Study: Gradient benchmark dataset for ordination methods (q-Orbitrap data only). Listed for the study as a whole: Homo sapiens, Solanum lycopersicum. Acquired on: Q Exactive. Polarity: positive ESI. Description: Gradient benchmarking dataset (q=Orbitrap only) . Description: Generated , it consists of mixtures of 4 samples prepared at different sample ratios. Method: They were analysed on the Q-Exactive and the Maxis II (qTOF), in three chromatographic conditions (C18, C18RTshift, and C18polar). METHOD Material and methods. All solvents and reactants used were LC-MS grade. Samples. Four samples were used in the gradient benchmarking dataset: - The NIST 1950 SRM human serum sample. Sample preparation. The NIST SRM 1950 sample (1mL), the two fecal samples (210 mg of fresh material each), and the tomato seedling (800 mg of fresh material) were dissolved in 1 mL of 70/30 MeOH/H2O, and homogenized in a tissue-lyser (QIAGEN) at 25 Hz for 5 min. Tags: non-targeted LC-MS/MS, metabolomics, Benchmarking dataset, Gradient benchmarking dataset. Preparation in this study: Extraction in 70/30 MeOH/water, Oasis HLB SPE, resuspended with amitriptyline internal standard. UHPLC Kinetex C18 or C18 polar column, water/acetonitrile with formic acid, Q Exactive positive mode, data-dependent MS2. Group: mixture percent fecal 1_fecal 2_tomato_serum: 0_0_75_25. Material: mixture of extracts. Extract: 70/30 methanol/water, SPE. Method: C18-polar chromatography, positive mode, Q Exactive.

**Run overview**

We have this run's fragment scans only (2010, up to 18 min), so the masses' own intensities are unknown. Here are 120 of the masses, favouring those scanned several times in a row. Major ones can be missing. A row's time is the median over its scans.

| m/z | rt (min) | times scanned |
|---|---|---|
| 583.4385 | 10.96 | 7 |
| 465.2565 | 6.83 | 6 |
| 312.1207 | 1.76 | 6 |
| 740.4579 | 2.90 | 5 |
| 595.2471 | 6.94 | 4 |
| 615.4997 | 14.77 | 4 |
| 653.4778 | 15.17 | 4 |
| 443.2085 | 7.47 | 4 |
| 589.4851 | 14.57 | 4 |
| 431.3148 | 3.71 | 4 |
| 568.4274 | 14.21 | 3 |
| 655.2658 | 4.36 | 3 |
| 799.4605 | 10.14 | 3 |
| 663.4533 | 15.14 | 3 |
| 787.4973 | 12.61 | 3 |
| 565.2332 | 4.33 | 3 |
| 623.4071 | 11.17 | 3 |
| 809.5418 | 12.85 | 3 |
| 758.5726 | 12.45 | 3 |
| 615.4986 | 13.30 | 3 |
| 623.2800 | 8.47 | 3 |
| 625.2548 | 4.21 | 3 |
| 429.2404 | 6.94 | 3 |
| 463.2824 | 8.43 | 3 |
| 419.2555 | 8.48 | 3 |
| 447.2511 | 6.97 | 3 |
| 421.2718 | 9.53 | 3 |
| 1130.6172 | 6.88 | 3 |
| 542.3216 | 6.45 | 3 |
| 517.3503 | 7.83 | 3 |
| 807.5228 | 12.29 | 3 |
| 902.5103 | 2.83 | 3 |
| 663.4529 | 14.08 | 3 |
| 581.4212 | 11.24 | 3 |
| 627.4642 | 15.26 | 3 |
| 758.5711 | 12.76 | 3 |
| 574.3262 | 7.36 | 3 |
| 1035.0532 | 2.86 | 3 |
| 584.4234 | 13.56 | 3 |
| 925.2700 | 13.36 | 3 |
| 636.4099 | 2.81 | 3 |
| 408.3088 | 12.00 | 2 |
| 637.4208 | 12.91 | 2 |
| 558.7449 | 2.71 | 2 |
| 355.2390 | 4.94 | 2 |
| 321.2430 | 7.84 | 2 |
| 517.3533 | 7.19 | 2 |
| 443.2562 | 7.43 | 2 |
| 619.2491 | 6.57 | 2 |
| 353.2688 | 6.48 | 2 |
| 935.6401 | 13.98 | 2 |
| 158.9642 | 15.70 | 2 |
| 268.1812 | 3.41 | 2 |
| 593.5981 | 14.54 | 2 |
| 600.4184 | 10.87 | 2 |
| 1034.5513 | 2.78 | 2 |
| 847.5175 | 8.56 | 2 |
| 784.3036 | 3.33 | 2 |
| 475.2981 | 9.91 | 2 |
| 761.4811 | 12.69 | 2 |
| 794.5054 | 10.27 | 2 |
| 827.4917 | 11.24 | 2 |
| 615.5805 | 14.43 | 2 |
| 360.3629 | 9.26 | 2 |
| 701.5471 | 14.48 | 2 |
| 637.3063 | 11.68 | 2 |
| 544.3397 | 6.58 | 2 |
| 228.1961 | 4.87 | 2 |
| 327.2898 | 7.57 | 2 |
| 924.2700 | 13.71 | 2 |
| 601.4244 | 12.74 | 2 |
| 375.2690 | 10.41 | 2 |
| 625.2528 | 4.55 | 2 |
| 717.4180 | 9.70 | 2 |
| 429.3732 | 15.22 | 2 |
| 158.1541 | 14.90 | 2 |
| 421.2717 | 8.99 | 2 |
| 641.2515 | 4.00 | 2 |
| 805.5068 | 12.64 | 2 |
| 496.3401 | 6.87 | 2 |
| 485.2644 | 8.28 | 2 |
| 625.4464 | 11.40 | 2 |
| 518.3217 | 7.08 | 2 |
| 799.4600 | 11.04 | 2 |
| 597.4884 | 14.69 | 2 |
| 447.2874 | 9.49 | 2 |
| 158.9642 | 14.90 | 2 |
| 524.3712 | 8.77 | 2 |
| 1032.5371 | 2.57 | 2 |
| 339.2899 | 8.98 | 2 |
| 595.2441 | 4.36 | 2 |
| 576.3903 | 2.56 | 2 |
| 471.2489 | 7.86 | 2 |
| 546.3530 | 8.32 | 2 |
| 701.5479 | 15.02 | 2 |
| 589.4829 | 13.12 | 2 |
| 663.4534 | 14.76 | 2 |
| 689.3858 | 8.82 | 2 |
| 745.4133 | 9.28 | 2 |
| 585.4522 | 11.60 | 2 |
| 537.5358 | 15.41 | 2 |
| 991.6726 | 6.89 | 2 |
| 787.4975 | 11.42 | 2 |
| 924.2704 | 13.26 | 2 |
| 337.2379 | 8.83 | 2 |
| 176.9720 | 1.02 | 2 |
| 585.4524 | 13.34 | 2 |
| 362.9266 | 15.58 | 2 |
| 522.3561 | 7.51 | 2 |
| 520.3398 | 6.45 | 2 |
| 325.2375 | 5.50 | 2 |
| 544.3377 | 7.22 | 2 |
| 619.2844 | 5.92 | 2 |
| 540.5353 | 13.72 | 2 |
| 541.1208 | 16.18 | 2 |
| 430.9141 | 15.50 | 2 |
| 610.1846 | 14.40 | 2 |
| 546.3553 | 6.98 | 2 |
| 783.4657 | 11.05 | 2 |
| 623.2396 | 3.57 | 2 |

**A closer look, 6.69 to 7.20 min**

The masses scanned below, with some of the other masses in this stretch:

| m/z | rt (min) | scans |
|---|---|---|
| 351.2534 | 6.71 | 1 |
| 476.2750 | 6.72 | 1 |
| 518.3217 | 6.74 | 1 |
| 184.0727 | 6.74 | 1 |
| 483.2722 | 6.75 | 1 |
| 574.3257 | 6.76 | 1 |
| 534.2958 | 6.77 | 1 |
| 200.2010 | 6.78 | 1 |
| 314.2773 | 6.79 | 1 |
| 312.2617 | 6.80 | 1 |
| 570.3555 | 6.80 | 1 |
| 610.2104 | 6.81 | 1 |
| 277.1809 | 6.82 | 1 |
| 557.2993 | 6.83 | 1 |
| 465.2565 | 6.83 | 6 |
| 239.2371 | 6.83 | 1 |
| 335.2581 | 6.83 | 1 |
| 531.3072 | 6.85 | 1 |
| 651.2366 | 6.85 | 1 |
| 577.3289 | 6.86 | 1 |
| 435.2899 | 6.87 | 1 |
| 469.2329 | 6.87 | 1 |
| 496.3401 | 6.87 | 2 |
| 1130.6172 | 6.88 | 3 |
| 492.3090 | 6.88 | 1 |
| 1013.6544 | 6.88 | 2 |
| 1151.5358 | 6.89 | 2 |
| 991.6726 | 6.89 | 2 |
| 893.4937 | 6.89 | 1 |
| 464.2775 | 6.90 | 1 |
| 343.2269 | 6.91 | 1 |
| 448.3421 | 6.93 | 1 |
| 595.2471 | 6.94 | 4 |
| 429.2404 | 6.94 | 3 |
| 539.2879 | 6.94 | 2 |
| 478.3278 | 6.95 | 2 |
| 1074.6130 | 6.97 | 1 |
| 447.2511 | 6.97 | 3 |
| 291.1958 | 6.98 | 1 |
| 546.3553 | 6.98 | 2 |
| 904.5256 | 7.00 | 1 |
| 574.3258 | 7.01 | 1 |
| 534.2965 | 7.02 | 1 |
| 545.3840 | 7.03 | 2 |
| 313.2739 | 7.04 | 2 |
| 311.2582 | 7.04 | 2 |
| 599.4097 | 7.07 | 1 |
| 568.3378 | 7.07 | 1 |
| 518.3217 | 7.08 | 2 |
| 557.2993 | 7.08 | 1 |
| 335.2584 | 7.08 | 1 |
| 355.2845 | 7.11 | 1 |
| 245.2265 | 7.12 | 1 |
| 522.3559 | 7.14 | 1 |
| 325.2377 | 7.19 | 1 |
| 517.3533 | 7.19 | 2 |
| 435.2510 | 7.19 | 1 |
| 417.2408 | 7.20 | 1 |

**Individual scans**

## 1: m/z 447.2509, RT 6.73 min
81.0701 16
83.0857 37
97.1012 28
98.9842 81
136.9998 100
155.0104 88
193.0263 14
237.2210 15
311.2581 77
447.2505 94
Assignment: Best ion formula, uncertain: C22H40O7P+. Likely class: Glycerophospholipids.
Peak formulas, by exact mass: m/z 81.0701 C6H9+ | m/z 83.0857 C6H11+ | m/z 97.1012 C7H13+ | m/z 98.9842 H4O4P+ | m/z 136.9998 C3H6O4P+ | m/z 155.0104 C3H8O5P+ | m/z 193.0263 C6H10O5P+ | m/z 237.2210 C16H29O+ | m/z 311.2581 C19H35O3+ | m/z 447.2505 C22H40O7P+ (precursor)

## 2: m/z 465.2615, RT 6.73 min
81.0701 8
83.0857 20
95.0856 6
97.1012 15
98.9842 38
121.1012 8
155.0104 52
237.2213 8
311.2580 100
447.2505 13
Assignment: Best ion formula, uncertain: C22H42O8P+. Likely class: Glycerophospholipids.
Peak formulas, by exact mass: m/z 81.0701 C6H9+ | m/z 83.0857 C6H11+ | m/z 95.0856 C7H11+ | m/z 97.1012 C7H13+ | m/z 98.9842 H4O4P+ | m/z 155.0104 C3H8O5P+ | m/z 237.2213 C16H29O+ | m/z 311.2580 C19H35O3+ | m/z 447.2505 C22H40O7P+ loss of H2O

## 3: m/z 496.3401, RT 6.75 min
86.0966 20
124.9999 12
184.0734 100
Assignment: The ion is C24H51NO7P+. Likely class: Glycerophospholipids.
Peak formulas, by exact mass: m/z 86.0966 C5H12N+ | m/z 124.9999 C2H6O4P+ | m/z 184.0734 C5H15NO4P+

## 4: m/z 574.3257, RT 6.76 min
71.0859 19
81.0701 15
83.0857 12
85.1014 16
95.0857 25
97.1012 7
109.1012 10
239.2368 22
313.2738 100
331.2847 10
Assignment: Tentatively the lipid SQMG 16:0 (C25H48O11S, [M+NH4]+).
Peak formulas, by exact mass: m/z 71.0859 C5H11+ | m/z 81.0701 C6H9+ | m/z 83.0857 C6H11+ | m/z 85.1014 C6H13+ | m/z 95.0857 C7H11+ | m/z 97.1012 C7H13+ | m/z 109.1012 C8H13+ | m/z 239.2368 C16H31O+ | m/z 313.2738 C19H37O3+ | m/z 331.2847 C19H39O4+

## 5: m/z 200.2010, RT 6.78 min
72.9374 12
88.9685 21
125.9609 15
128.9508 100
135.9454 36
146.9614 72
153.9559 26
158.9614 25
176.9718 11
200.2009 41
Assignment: Best ion formula, uncertain: C12H26NO+. Some main peaks are unassigned, so the spectrum may be mixed.

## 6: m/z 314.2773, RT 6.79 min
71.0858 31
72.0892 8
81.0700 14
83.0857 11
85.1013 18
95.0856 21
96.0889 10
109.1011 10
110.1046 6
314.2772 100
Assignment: Low-mass fragments fit 109.1011 C8H13+, 95.0856 C7H11+, 85.1013 C6H13+, 83.0857 C6H11+, 81.0700 C6H9+, 71.0858 C5H11+.

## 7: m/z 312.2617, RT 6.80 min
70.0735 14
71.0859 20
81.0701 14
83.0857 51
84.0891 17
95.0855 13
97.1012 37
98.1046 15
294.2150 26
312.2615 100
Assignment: Best ion formula, uncertain: C19H35O3+. The selected precursor is its M+1 isotope peak.

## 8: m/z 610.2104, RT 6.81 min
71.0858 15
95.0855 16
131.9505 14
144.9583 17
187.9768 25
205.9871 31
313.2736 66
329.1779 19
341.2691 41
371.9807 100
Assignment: Low-mass fragments fit 95.0855 C7H11+, 71.0858 C5H11+.

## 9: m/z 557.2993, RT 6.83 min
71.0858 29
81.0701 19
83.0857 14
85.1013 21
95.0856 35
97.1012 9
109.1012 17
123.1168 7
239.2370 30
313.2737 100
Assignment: Elutes with scan 4, and the two masses fit one molecule, C25H48O11S, as [M+NH4]+ there and [M+H]+ here. Likely the lipid SQMG 16:0 (C25H48O11S, [M+H]+).
Peak formulas, by exact mass: m/z 71.0858 C5H11+ | m/z 81.0701 C6H9+ | m/z 83.0857 C6H11+ | m/z 85.1013 C6H13+ | m/z 95.0856 C7H11+ | m/z 97.1012 C7H13+ | m/z 109.1012 C8H13+ | m/z 123.1168 C9H15+ | m/z 239.2370 C16H31O+ | m/z 313.2737 C19H37O3+

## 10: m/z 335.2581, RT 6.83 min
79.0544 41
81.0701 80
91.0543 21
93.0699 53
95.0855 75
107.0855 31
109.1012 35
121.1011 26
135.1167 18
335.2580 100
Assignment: The ion is C21H35O3+.
Peak formulas, by exact mass: m/z 79.0544 C6H7+ | m/z 81.0701 C6H9+ | m/z 91.0543 C7H7+ | m/z 93.0699 C7H9+ | m/z 95.0855 C7H11+ | m/z 107.0855 C8H11+ | m/z 109.1012 C8H13+ | m/z 135.1167 C10H15+ | m/z 335.2580 C21H35O3+ (precursor)

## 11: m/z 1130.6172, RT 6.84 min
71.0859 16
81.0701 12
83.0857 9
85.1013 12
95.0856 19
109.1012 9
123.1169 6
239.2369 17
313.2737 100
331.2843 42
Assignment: Appears at about the same time as scan 9, and the two masses fit one molecule, C25H48O11S, as [M+H]+ there and [2M+NH4]+ here. Tentatively the lipid SQMG 16:0 (C25H48O11S, [2M+NH4]+). Another ion of the same compound would help confirm this.
Peak formulas, by exact mass: m/z 71.0859 C5H11+ | m/z 81.0701 C6H9+ | m/z 83.0857 C6H11+ | m/z 85.1013 C6H13+ | m/z 95.0856 C7H11+ | m/z 109.1012 C8H13+ | m/z 123.1169 C9H15+ | m/z 239.2369 C16H31O+ | m/z 313.2737 C19H37O3+ | m/z 331.2843 C19H39O4+

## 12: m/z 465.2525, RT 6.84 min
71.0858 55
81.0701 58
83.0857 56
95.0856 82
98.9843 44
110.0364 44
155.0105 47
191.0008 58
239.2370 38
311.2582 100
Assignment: Low-mass fragments fit 95.0856 C7H11+, 83.0857 C6H11+, 81.0701 C6H9+, 71.0858 C5H11+.

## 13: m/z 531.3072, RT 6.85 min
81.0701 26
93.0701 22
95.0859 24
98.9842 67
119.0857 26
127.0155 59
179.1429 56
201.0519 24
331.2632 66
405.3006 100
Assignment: Low-mass fragments fit 119.0857 C9H11+, 95.0859 C7H11+, 93.0701 C7H9+, 81.0701 C6H9+. Ranked ion formulas (unconfirmed): C27H48O8P+ 0.19.

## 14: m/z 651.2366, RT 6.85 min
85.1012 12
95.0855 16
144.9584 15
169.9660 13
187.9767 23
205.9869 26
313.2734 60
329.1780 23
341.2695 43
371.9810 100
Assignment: Low-mass fragments fit 95.0855 C7H11+, 85.1012 C6H13+.

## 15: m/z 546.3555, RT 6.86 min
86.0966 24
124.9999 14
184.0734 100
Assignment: Level 3: LPC 20:3 | C28H52NO7P | [M+H]+.
Peak formulas, by exact mass: m/z 86.0966 C5H12N+ | m/z 124.9999 C2H6O4P+ | m/z 184.0734 C5H15NO4P+

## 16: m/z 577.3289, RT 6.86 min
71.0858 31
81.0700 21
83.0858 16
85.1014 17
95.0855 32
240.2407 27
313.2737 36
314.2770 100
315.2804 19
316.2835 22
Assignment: Low-mass fragments fit 95.0855 C7H11+, 85.1014 C6H13+, 83.0858 C6H11+, 81.0700 C6H9+, 71.0858 C5H11+.

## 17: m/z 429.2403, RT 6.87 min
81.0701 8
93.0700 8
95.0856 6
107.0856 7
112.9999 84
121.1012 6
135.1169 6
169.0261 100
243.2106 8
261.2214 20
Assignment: Best ion formula, uncertain: C22H38O6P+. Another ion of the same compound would help confirm this.
Peak formulas, by exact mass: m/z 81.0701 C6H9+ | m/z 93.0700 C7H9+ | m/z 95.0856 C7H11+ | m/z 107.0856 C8H11+ | m/z 112.9999 CH6O4P+ | m/z 135.1169 C10H15+ | m/z 169.0261 C4H10O5P+ | m/z 243.2106 C18H27+ | m/z 261.2214 C18H29O+

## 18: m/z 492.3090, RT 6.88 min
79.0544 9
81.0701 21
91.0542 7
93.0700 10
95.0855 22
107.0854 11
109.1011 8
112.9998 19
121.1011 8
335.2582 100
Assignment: Best ion formula, uncertain: C24H47NO7P+.
Peak formulas, by exact mass: m/z 79.0544 C6H7+ | m/z 81.0701 C6H9+ | m/z 91.0542 C7H7+ | m/z 93.0700 C7H9+ | m/z 95.0855 C7H11+ | m/z 107.0854 C8H11+ | m/z 109.1011 C8H13+ | m/z 112.9998 CH6O4P+ | m/z 335.2582 C21H35O3+

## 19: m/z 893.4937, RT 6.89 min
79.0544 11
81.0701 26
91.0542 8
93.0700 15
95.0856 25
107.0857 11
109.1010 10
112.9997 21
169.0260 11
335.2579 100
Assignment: Best ion formula, uncertain: C44H79O14P2+.
Ranked candidates for C22H39O7P [2M+H]+: CCC=CCC=CCC=CCCCCCCCC(=O)OCC(O)COP(=O)(O)OC (in silico) (0.10) | CCC=CCC=CCC=CCCCCCCCC(=O)OC(CO)COP(=O)(O)OC (in silico) (0.05) | other (0.85)
Peak formulas, by exact mass: m/z 79.0544 C6H7+ | m/z 81.0701 C6H9+ | m/z 91.0542 C7H7+ | m/z 93.0700 C7H9+ | m/z 95.0856 C7H11+ | m/z 107.0857 C8H11+ | m/z 109.1010 C8H13+ | m/z 112.9997 CH6O4P+ | m/z 169.0260 C4H10O5P+ | m/z 335.2579 C21H35O3+

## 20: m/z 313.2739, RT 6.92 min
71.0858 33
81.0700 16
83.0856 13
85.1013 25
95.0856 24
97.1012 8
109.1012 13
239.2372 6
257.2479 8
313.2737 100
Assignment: The ion is C19H37O3+. Likely class: Glycerolipids.
Peak formulas, by exact mass: m/z 71.0858 C5H11+ | m/z 81.0700 C6H9+ | m/z 83.0856 C6H11+ | m/z 85.1013 C6H13+ | m/z 95.0856 C7H11+ | m/z 97.1012 C7H13+ | m/z 109.1012 C8H13+ | m/z 239.2372 C16H31O+ loss of C3H6O2 | m/z 257.2479 C16H33O2+ loss of C3H4O | m/z 313.2737 C19H37O3+ (precursor)

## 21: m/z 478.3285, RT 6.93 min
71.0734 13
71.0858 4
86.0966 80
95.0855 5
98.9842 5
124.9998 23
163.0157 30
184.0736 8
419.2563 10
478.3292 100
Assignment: Lipid LPC 16:0 (C24H50NO7P, [M+H-H2O]+); chains and positions are not fixed.
Peak formulas, by exact mass: m/z 71.0858 C5H11+ | m/z 86.0966 C5H12N+ | m/z 95.0855 C7H11+ | m/z 98.9842 H4O4P+ | m/z 124.9998 C2H6O4P+ | m/z 163.0157 C5H8O4P+ | m/z 184.0736 C5H15NO4P+ | m/z 419.2563 C21H40O6P+ loss of C3H9N | m/z 478.3292 C24H49NO6P+ (precursor)

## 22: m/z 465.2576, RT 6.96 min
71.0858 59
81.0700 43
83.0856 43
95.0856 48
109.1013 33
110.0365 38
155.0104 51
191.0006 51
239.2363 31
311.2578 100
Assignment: Low-mass fragments fit 109.1013 C8H13+, 95.0856 C7H11+, 83.0856 C6H11+, 81.0700 C6H9+, 71.0858 C5H11+.

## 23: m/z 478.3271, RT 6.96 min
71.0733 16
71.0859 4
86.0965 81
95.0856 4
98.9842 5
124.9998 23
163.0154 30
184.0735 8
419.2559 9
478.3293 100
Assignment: Low-mass fragments fit 95.0856 C7H11+, 86.0965 C5H12N+.

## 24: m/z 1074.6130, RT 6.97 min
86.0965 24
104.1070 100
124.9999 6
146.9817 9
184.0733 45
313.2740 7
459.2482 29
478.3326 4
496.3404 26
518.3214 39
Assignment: Low-mass fragments fit 104.1070 C5H14NO+, 86.0965 C5H12N+. Commonly read as 104.1070 (choline), though other structures fit.

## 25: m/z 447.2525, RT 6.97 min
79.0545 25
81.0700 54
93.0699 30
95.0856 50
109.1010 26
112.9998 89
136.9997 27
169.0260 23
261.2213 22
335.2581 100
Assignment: C22H40O7P+; most likely C22H39O7P as [M+H]+. No structure assigned. Likely class: Glycerophospholipids.
Ranked candidates for C22H39O7P [M+H]+: CCC=CCC=CCC=CCCCCCCCC(=O)OCC(O)COP(=O)(O)OC (in silico) (0.11) | CCC=CCC=CCC=CCCCCCCCC(=O)OC(CO)COP(=O)(O)OC (in silico) (0.04) | other (0.85)
Peak formulas, by exact mass: m/z 79.0545 C6H7+ | m/z 81.0700 C6H9+ | m/z 93.0699 C7H9+ | m/z 95.0856 C7H11+ | m/z 109.1010 C8H13+ | m/z 112.9998 CH6O4P+ | m/z 136.9997 C3H6O4P+ | m/z 169.0260 C4H10O5P+ | m/z 261.2213 C18H29O+ | m/z 335.2581 C21H35O3+

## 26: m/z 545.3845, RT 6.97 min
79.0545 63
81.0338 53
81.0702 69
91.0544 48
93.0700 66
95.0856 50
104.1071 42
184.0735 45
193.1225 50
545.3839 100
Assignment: Low-mass fragments fit 104.1071 C5H14NO+, 95.0856 C7H11+, 93.0700 C7H9+, 91.0544 C7H7+, 81.0702 C6H9+, 81.0338 C5H5O+, 79.0545 C6H7+. Commonly read as 104.1071 (choline), 91.0544 (benzyl or tropylium), though other structures fit.

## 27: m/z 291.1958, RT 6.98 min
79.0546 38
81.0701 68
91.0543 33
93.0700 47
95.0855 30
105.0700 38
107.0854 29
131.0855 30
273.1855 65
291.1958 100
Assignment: The ion is C18H27O3+.
Peak formulas, by exact mass: m/z 79.0546 C6H7+ | m/z 81.0701 C6H9+ | m/z 91.0543 C7H7+ | m/z 93.0700 C7H9+ | m/z 95.0855 C7H11+ | m/z 105.0700 C8H9+ | m/z 107.0854 C8H11+ | m/z 131.0855 C10H11+ | m/z 273.1855 C18H25O2+ loss of H2O | m/z 291.1958 C18H27O3+ (precursor)

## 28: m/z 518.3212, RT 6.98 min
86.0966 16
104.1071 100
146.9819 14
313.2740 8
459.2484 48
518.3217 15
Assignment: Lipid LPC 16:0 (C24H50NO7P, [M+Na]+), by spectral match. Branching and the place of the chain on the backbone are not determined. (lysophosphatidylcholine).
Peak formulas, by exact mass: m/z 86.0966 C5H12N+ | m/z 104.1071 C5H14NO+ | m/z 146.9819 C2H5NaO4P+ | m/z 313.2740 C19H37O3+ | m/z 459.2484 C21H41NaO7P+ loss of C3H9N | m/z 518.3217 C24H50NNaO7P+ (precursor)

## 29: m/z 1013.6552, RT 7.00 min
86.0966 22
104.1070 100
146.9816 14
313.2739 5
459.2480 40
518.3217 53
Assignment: Comes out with scan 21, and together they fit one molecule, C24H50NO7P, as [M+H-H2O]+ there and [2M+Na]+ here. That would make the ion C48H100N2NaO14P2+.
Peak formulas, by exact mass: m/z 86.0966 C5H12N+ | m/z 104.1070 C5H14NO+ | m/z 146.9816 C2H5NaO4P+ | m/z 518.3217 C24H50NNaO7P+

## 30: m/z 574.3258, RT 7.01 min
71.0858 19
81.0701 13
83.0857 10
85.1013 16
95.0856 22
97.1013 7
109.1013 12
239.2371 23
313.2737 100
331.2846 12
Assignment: Tentatively the lipid SQMG 16:0 (C25H48O11S, [M+NH4]+).
Peak formulas, by exact mass: m/z 71.0858 C5H11+ | m/z 81.0701 C6H9+ | m/z 83.0857 C6H11+ | m/z 85.1013 C6H13+ | m/z 95.0856 C7H11+ | m/z 97.1013 C7H13+ | m/z 109.1013 C8H13+ | m/z 239.2371 C16H31O+ | m/z 313.2737 C19H37O3+ | m/z 331.2846 C19H39O4+

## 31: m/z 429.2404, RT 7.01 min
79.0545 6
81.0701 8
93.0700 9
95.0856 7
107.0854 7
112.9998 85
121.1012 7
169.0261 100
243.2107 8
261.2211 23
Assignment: Elutes with scan 25, and together they fit one molecule, C22H39O7P, as [M+H]+ there and [M+H-H2O]+ here. That would make the ion C22H38O6P+.
Peak formulas, by exact mass: m/z 79.0545 C6H7+ | m/z 81.0701 C6H9+ | m/z 93.0700 C7H9+ | m/z 95.0856 C7H11+ | m/z 107.0854 C8H11+ | m/z 112.9998 CH6O4P+ | m/z 169.0261 C4H10O5P+ | m/z 243.2107 C18H27+ | m/z 261.2211 C18H29O+

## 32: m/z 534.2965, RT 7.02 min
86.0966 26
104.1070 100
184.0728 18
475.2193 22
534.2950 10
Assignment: Appears at about the same time as scan 28, and the two masses fit one molecule, C24H50NO7P, as [M+Na]+ there and [M+K]+ here. Likely the lipid LPC 16:0 (C24H50NO7P, [M+K]+). This scan alone may not settle the call.
Peak formulas, by exact mass: m/z 86.0966 C5H12N+ | m/z 104.1070 C5H14NO+ | m/z 534.2950 C24H50KNO7P+ (precursor)

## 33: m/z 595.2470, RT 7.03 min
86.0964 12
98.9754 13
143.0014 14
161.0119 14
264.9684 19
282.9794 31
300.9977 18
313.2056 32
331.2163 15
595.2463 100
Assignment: Low-mass fragments fit 86.0964 C5H12N+.

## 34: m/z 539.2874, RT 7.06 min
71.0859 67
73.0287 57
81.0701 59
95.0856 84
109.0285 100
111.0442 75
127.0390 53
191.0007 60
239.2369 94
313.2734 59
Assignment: Elutes with scan 30, and together they fit one molecule, C25H48O11S, as [M+NH4]+ there and [M+H-H2O]+ here. So this ion is probably C25H47O10S+.
Peak formulas, by exact mass: m/z 71.0859 C5H11+ | m/z 73.0287 C3H5O2+ | m/z 81.0701 C6H9+ | m/z 95.0856 C7H11+ | m/z 109.0285 C6H5O2+ | m/z 111.0442 C6H7O2+ | m/z 127.0390 C6H7O3+ | m/z 191.0007 C6H7O5S+ | m/z 239.2369 C16H31O+ | m/z 313.2734 C19H37O3+

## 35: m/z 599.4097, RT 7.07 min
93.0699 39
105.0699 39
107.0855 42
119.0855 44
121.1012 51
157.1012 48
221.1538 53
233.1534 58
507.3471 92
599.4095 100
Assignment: Best ion formula, uncertain: C40H55O4+.
Peak formulas, by exact mass: m/z 93.0699 C7H9+ | m/z 105.0699 C8H9+ | m/z 107.0855 C8H11+ | m/z 119.0855 C9H11+ | m/z 157.1012 C12H13+ | m/z 221.1538 C14H21O2+ | m/z 233.1534 C15H21O2+ | m/z 507.3471 C33H47O4+ loss of C7H8 | m/z 599.4095 C40H55O4+ (precursor)

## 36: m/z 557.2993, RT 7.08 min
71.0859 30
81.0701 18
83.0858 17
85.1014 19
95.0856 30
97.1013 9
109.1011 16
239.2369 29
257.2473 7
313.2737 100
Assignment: Comes out with scan 30, and together they fit one molecule, C25H48O11S, as [M+NH4]+ there and [M+H]+ here. Likely the lipid SQMG 16:0 (C25H48O11S, [M+H]+).
Peak formulas, by exact mass: m/z 71.0859 C5H11+ | m/z 81.0701 C6H9+ | m/z 83.0858 C6H11+ | m/z 85.1014 C6H13+ | m/z 95.0856 C7H11+ | m/z 97.1013 C7H13+ | m/z 109.1011 C8H13+ | m/z 239.2369 C16H31O+ | m/z 257.2473 C16H33O2+ | m/z 313.2737 C19H37O3+

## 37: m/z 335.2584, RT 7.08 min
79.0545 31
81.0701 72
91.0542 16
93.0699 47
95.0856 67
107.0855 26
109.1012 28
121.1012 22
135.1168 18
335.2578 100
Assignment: Tentatively the lipid MG 18:3 (C21H36O4, [M+H-H2O]+).
Peak formulas, by exact mass: m/z 79.0545 C6H7+ | m/z 81.0701 C6H9+ | m/z 91.0542 C7H7+ | m/z 93.0699 C7H9+ | m/z 95.0856 C7H11+ | m/z 107.0855 C8H11+ | m/z 109.1012 C8H13+ | m/z 135.1168 C10H15+ | m/z 335.2578 C21H35O3+ (precursor)

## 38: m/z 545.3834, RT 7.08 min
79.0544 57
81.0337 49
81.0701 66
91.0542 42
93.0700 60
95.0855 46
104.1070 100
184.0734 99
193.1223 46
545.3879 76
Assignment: Low-mass fragments fit 104.1070 C5H14NO+, 95.0855 C7H11+, 93.0700 C7H9+, 91.0542 C7H7+, 81.0701 C6H9+, 81.0337 C5H5O+, 79.0544 C6H7+. Commonly read as 104.1070 (choline), 91.0542 (benzyl or tropylium), though other structures fit.

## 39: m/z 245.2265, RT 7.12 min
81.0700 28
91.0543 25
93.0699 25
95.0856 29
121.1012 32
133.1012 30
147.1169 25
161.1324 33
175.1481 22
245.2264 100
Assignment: The ion is C18H29+.
Peak formulas, by exact mass: m/z 81.0700 C6H9+ | m/z 91.0543 C7H7+ | m/z 93.0699 C7H9+ | m/z 95.0856 C7H11+ | m/z 133.1012 C10H13+ | m/z 147.1169 C11H15+ loss of C7H14 | m/z 161.1324 C12H17+ loss of C6H12 | m/z 175.1481 C13H19+ loss of C5H10 | m/z 245.2264 C18H29+ (precursor)

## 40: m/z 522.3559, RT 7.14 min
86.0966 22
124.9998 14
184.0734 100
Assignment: lysophosphatidylcholine; LPC 18:1; C26H52NO7P; [M+H]+.
Peak formulas, by exact mass: m/z 86.0966 C5H12N+ | m/z 124.9998 C2H6O4P+ | m/z 184.0734 C5H15NO4P+

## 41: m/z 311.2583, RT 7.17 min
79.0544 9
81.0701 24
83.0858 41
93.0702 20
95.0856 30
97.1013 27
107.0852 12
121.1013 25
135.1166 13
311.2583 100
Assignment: The ion is C19H35O3+. Likely class: Glycerolipids.
Peak formulas, by exact mass: m/z 79.0544 C6H7+ | m/z 81.0701 C6H9+ | m/z 83.0858 C6H11+ | m/z 93.0702 C7H9+ | m/z 95.0856 C7H11+ | m/z 97.1013 C7H13+ | m/z 107.0852 C8H11+ | m/z 135.1166 C10H15+ | m/z 311.2583 C19H35O3+ (precursor)

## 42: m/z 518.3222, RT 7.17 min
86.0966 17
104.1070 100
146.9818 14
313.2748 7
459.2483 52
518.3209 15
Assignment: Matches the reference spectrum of LPC 16:0: C24H50NO7P, ion [M+Na]+. Branching and the place of the chain on the backbone are not determined. (lysophosphatidylcholine).
Peak formulas, by exact mass: m/z 86.0966 C5H12N+ | m/z 104.1070 C5H14NO+ | m/z 146.9818 C2H5NaO4P+ | m/z 313.2748 C19H37O3+ | m/z 459.2483 C21H41NaO7P+ loss of C3H9N | m/z 518.3209 C24H50NNaO7P+ (precursor)

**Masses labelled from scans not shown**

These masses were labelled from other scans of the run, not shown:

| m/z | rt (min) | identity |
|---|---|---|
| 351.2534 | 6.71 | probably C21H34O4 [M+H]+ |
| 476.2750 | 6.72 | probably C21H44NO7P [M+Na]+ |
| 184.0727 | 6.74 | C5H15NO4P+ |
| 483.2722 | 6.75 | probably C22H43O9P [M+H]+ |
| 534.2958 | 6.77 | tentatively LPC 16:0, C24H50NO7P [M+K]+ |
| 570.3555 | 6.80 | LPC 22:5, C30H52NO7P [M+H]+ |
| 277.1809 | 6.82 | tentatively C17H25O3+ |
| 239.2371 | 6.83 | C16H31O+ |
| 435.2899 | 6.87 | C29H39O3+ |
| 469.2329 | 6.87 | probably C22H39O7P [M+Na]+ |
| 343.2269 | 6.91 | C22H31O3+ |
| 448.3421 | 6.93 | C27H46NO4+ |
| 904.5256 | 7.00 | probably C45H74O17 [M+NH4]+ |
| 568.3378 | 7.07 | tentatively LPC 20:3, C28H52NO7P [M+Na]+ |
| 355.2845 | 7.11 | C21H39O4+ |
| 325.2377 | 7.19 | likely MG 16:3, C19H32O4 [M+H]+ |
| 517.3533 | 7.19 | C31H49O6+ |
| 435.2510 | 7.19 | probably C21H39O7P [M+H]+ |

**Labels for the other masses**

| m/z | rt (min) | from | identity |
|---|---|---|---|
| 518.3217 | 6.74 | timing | probably [M+Na]+ of the molecule that gives 534.2958 (tentatively LPC 16:0) |
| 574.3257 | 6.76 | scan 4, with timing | probably [M+NH4]+ of the molecule that gives 557.2993 (likely SQMG 16:0) |
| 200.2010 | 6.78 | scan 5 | tentatively C12H26NO+ (the spectrum may be mixed) |
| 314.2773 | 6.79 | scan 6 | unknown |
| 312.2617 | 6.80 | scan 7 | perhaps an isotope peak of C19H35O3+ |
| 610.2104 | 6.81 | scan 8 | unknown |
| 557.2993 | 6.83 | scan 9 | likely SQMG 16:0, C25H48O11S [M+H]+ |
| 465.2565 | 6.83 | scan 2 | tentatively C22H42O8P+ |
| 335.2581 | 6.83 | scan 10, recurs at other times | C21H35O3+ (perhaps background, or a peak's tail) |
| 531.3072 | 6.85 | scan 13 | unknown |
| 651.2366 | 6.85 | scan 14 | unknown |
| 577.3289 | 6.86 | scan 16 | unknown |
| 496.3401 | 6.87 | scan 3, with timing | probably [M+H]+ of the molecule that gives 478.3278 (LPC 16:0) |
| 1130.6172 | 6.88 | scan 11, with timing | probably [2M+NH4]+ of the molecule that gives 557.2993 (likely SQMG 16:0) |
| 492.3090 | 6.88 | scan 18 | tentatively C24H47NO7P+ |
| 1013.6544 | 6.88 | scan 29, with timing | probably [2M+Na]+ of the molecule that gives 478.3278 (LPC 16:0) |
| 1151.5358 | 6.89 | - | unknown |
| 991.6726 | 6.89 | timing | probably [2M+H]+ of the molecule that gives 478.3278 (LPC 16:0) |
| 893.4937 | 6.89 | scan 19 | tentatively C44H79O14P2+ |
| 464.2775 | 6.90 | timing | probably [M+NH4]+ of the molecule that gives 447.2511 (C22H39O7P) |
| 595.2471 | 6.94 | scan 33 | unknown |
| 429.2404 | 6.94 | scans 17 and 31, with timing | probably [M+H-H2O]+ of the molecule that gives 447.2511 (C22H39O7P) |
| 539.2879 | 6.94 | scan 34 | tentatively C25H47O10S+ |
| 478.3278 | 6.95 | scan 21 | LPC 16:0, C24H50NO7P [M+H-H2O]+ |
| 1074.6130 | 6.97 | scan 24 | unknown |
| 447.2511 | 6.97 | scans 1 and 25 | probably C22H39O7P [M+H]+ |
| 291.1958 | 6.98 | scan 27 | C18H27O3+ |
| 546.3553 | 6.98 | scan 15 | LPC 20:3, C28H52NO7P [M+H]+ |
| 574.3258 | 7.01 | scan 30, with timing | probably [M+NH4]+ of the molecule that gives 557.2993 (likely SQMG 16:0) |
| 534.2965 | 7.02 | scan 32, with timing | probably [M+K]+ of the molecule that gives 518.3217 (putatively LPC 16:0) |
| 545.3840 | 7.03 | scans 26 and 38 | unknown |
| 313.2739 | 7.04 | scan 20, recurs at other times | C19H37O3+ (perhaps background, or a peak's tail) |
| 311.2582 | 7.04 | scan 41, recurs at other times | C19H35O3+ (perhaps background, or a peak's tail) |
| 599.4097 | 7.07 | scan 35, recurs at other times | tentatively C40H55O4+ (perhaps background, or a peak's tail) |
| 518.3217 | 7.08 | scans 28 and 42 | putatively LPC 16:0, C24H50NO7P [M+Na]+ |
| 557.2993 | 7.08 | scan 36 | likely SQMG 16:0, C25H48O11S [M+H]+ |
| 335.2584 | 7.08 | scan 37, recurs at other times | tentatively MG 18:3, C21H36O4 [M+H-H2O]+ (perhaps background, or a peak's tail) |
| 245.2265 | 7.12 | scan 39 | C18H29+ |
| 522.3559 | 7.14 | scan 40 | LPC 18:1, C26H52NO7P [M+H]+ |
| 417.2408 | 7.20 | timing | probably [M+H-H2O]+ of the molecule that gives 435.2510 (C21H39O7P) |

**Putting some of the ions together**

- At 6.77 min, 2 masses probably come from one molecule, tentatively LPC 16:0 (C24H50NO7P): 534.2958 [M+K]+ and 518.3217 [M+Na]+.
- At 6.83 min, 3 masses probably come from one molecule, likely SQMG 16:0 (C25H48O11S): 557.2993 [M+H]+, 574.3257 [M+NH4]+ and 1130.6172 [2M+NH4]+.
- At 6.95 min, 4 masses probably come from one molecule, LPC 16:0 (C24H50NO7P): 478.3278 [M+H-H2O]+, 496.3401 [M+H]+, 991.6726 [2M+H]+ and 1013.6544 [2M+Na]+.
- At 6.97 min, 3 masses probably come from one molecule, C22H39O7P: 447.2511 [M+H]+, 464.2775 [M+NH4]+ and 429.2404 [M+H-H2O]+.
- At 7.08 min, 2 masses probably come from one molecule, putatively LPC 16:0 (C24H50NO7P): 518.3217 [M+Na]+ and 534.2965 [M+K]+.
- At 7.08 min, 2 masses probably come from one molecule, likely SQMG 16:0 (C25H48O11S): 557.2993 [M+H]+ and 574.3258 [M+NH4]+.
- At 7.19 min, 2 masses probably come from one molecule, C21H39O7P: 435.2510 [M+H]+ and 417.2408 [M+H-H2O]+.